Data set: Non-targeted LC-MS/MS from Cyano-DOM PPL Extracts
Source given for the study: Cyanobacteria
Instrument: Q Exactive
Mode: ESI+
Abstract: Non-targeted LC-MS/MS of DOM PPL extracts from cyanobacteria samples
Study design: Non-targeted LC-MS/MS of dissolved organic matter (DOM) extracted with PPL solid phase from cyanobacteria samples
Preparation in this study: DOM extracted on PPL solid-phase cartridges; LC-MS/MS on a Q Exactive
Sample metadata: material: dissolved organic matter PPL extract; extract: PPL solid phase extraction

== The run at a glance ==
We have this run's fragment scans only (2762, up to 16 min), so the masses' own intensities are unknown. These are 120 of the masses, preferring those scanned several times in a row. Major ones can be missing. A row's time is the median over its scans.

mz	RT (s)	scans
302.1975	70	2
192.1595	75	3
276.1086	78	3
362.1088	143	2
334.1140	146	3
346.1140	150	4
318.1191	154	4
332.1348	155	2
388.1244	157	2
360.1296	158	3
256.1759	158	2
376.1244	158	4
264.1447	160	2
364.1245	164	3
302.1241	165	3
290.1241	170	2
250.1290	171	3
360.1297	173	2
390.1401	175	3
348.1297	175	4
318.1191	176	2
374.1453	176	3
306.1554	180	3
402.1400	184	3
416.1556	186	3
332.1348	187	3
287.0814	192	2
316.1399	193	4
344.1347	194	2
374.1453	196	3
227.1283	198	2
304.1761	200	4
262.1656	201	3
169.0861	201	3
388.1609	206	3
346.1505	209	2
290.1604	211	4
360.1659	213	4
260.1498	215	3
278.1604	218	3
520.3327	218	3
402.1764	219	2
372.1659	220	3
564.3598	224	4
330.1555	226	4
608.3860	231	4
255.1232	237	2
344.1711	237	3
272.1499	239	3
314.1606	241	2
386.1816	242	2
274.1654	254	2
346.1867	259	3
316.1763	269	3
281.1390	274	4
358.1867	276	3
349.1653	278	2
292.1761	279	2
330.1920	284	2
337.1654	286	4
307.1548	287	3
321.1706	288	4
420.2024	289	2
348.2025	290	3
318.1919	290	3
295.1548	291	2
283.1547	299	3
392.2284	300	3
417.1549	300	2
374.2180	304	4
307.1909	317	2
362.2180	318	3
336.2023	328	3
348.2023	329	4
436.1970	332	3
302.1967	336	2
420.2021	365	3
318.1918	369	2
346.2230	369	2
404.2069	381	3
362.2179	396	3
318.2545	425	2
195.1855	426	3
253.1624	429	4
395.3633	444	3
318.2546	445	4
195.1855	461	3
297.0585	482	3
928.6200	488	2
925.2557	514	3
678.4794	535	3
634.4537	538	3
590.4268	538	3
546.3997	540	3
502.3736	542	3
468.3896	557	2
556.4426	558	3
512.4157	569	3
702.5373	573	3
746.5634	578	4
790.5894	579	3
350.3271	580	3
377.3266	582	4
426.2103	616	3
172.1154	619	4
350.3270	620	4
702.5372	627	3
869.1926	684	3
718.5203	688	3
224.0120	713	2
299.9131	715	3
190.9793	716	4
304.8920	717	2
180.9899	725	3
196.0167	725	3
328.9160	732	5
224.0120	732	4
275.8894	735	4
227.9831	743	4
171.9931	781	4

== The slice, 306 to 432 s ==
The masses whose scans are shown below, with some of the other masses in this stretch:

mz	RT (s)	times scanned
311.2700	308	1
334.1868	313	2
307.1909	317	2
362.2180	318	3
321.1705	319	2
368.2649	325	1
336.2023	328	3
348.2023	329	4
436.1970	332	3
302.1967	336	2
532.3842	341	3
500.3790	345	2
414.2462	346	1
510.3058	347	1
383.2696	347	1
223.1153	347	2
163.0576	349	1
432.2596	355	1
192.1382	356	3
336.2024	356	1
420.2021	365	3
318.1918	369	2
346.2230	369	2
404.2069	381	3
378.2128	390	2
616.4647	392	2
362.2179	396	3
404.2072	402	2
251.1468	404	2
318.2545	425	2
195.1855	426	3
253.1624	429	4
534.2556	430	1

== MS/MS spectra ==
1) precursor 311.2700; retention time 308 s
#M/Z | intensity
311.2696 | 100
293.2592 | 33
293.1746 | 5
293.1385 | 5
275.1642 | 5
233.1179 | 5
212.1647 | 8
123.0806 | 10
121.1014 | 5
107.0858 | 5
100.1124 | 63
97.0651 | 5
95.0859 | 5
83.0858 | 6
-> Best ion formula, uncertain: C18H35N2O2+. Confidence 0.84.
Peak formulas, by exact mass:
83.0858 C6H11+
95.0859 C7H11+
97.0651 C6H9O+
100.1124 C6H14N+
107.0858 C8H11+
121.1014 C9H13+ loss of C9H22N2O2
123.0806 C8H11O+ loss of C10H24N2O
212.1647 C12H22NO2+ loss of C6H13N
293.2592 C18H33N2O+ loss of H2O
311.2696 precursor

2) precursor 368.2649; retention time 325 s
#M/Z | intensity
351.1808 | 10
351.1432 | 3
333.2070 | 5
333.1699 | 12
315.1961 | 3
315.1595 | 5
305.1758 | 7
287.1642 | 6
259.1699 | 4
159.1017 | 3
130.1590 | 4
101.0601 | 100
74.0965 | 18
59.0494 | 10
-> C17H38NO7+; most likely C17H34O7 as [M+NH4]+. No structure assigned. Confidence 0.87.
Peak formulas, by exact mass:
59.0494 C3H7O+
101.0601 C5H9O2+

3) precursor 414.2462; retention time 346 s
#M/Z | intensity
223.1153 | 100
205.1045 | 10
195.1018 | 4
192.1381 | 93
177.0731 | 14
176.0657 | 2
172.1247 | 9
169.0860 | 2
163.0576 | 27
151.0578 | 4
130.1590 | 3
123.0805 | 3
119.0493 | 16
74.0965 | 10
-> Low-mass fragments fit 74.0965 C4H12N+. Ranked ion formulas (unconfirmed): C25H36NO2S+, score 0.23. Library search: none.

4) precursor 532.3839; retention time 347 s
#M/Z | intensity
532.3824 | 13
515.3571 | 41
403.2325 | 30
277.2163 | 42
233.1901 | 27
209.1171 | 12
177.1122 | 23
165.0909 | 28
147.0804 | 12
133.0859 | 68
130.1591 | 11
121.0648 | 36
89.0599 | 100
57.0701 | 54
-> Likely CC(C)(C)CC(C)(C)c1ccc(OCCOCCOCCOCCOCCOCCOCCO)cc1 (C28H50O8, [M+NH4]+). Confidence 0.76. Likely class: Benzene and substituted derivatives.
Candidates for C28H50O8 [M+NH4]+, with the chance of each:
CC(C)(C)CC(C)(C)c1ccc(OCCOCCOCCOCCOCCOCCOCCO)cc1: 76%
other: 24%
Peak formulas, by exact mass:
57.0701 C4H9+
121.0648 C8H9O+
147.0804 C10H11O+
165.0909 C10H13O2+
209.1171 C12H17O3+
233.1901 C16H25O+
277.2163 C18H29O2+
403.2325 C20H35O8+ loss of C8H19N
515.3571 C28H51O8+ loss of NH3
532.3824 precursor

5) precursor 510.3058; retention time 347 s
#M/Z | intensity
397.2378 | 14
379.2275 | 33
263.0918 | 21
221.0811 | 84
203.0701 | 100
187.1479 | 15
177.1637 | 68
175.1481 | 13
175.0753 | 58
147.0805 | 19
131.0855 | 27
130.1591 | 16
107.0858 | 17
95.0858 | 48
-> Best ion formula, uncertain: C27H44NO8+. Confidence 0.56.
Peak formulas, by exact mass:
95.0858 C7H11+
107.0858 C8H11+
131.0855 C10H11+
147.0805 C10H11O+
175.0753 C11H11O2+
175.1481 C13H19+
177.1637 C13H21+
187.1479 C14H19+
203.0701 C12H11O3+
221.0811 C12H13O4+
263.0918 C14H15O5+
379.2275 C25H31O3+
397.2378 C25H33O4+

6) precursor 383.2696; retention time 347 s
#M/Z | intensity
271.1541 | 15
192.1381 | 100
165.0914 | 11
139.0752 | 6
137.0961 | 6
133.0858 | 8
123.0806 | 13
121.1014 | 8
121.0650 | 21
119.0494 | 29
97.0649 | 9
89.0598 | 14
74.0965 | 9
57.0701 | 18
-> Best ion formula, uncertain: C24H35N2O2+. Confidence 0.78.
Peak formulas, by exact mass:
57.0701 C4H9+
74.0965 C4H12N+
97.0649 C6H9O+
119.0494 C8H7O+
121.0650 C8H9O+
121.1014 C9H13+
123.0806 C8H11O+
137.0961 C9H13O+
139.0752 C8H11O2+
165.0914 C10H13O2+
192.1381 C12H18NO+ loss of C12H17NO

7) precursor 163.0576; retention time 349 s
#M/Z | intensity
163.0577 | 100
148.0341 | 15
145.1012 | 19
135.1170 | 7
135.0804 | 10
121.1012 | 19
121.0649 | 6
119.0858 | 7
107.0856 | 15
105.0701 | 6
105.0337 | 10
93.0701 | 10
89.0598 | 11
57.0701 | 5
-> Composition C10H11S+; not identified further. Possibly formed in the source.

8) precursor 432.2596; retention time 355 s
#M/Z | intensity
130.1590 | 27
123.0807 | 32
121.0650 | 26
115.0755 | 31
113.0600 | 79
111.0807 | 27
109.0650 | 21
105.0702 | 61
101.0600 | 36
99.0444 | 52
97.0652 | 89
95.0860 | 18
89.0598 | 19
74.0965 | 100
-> Best ion formula, uncertain: C21H38NO8+. Confidence 0.80.
Peak formulas, by exact mass:
89.0598 C4H9O2+
95.0860 C7H11+
97.0652 C6H9O+
99.0444 C5H7O2+
101.0600 C5H9O2+
105.0702 C8H9+
109.0650 C7H9O+
111.0807 C7H11O+
113.0600 C6H9O2+
115.0755 C6H11O2+
121.0650 C8H9O+
123.0807 C8H11O+

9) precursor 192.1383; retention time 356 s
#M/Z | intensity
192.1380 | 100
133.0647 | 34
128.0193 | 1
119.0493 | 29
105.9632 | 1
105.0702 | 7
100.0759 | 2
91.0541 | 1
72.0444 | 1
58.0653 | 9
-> Likely DEET, CCN(CC)C(=O)c1cccc(C)c1 (C12H17NO, [M+H]+). Confidence 0.84. Likely class: Benzene and substituted derivatives.
Candidates for C12H17NO [M+H]+, with the chance of each:
DEET, CCN(CC)C(=O)c1cccc(C)c1: 84%
N,N-diethyl-4-methylbenzamide, CCN(CC)C(=O)c1ccc(C)cc1: 3%
other: 13%
Peak formulas, by exact mass:
58.0653 C3H8N+ loss of C9H10O
100.0759 C5H10NO+ loss of C7H8
105.0702 C8H9+ loss of C4H9NO
119.0493 C8H7O+ loss of C4H11N
133.0647 C9H9O+ loss of C3H9N
192.1380 precursor

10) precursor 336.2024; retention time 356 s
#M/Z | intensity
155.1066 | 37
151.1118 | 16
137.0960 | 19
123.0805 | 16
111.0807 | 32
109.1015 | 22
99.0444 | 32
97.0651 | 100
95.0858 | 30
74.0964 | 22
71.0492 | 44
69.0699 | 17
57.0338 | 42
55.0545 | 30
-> Best ion formula, uncertain: C15H30NO7+. Confidence 0.84.
Peak formulas, by exact mass:
55.0545 C4H7+
57.0338 C3H5O+
69.0699 C5H9+
71.0492 C4H7O+
95.0858 C7H11+
97.0651 C6H9O+
99.0444 C5H7O2+
109.1015 C8H13+
111.0807 C7H11O+
123.0805 C8H11O+
137.0960 C9H13O+
151.1118 C10H15O+
155.1066 C9H15O2+ loss of C6H15NO5

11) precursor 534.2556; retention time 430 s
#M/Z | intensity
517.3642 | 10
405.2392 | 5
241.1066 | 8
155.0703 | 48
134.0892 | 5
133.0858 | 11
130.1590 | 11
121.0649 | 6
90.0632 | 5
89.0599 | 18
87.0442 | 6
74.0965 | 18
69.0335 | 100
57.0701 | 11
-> [M+NH4]+ of C24H36O12; a weak lead is CC1CC(=O)OC(C)CC(=O)OC(C)CC(=O)OC(C)CC(=O)OC(C)CC(=O)OC(C)CC(=O)O1 or something close to it. Confidence 0.51.
Candidates for C24H36O12 [M+NH4]+, with the chance of each:
CC1CC(=O)OC(C)CC(=O)OC(C)CC(=O)OC(C)CC(=O)OC(C)CC(=O)OC(C)CC(=O)O1: 35%
other: 65%
Peak formulas, by exact mass:
57.0701 C4H9+
69.0335 C4H5O+
87.0442 C4H7O2+
89.0599 C4H9O2+
121.0649 C8H9O+
133.0858 C6H13O3+
155.0703 C8H11O3+
241.1066 C12H17O5+

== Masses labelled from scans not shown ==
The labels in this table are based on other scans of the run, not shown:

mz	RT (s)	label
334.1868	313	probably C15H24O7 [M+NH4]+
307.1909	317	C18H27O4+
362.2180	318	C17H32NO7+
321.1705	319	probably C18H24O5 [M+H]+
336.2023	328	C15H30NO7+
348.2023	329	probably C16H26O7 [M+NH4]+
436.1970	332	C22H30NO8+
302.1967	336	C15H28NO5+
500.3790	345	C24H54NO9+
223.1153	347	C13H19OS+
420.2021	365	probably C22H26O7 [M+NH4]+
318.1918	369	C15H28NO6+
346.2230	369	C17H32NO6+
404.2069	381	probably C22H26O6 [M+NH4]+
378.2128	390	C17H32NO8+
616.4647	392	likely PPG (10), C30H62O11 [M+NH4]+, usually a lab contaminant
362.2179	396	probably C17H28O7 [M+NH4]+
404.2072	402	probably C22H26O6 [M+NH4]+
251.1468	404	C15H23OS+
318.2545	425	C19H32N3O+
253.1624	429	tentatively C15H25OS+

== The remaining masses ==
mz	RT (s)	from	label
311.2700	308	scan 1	tentatively C18H35N2O2+
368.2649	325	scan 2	probably C17H34O7 [M+NH4]+
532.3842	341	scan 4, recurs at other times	likely CC(C)(C)CC(C)(C)c1ccc(OCCOCCOCCOCCOCCOCCOCCO)cc1, C28H50O8 [M+NH4]+, usually a lab contaminant (perhaps background, or a peak's tail)
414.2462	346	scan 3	unlabelled
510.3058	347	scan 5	tentatively C27H44NO8+
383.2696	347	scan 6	tentatively C24H35N2O2+
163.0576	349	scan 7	probably C10H11S+
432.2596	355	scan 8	tentatively C21H38NO8+
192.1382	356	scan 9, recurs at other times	likely DEET, C12H17NO [M+H]+ (perhaps background, or a peak's tail)
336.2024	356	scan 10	tentatively C15H30NO7+
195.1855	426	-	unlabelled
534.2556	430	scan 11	tentatively CC1CC(=O)OC(C)CC(=O)OC(C)CC(=O)OC(C)CC(=O)OC(C)CC(=O)OC(C)CC(=O)O1 or an isomer, C24H36O12 [M+NH4]+, usually a lab contaminant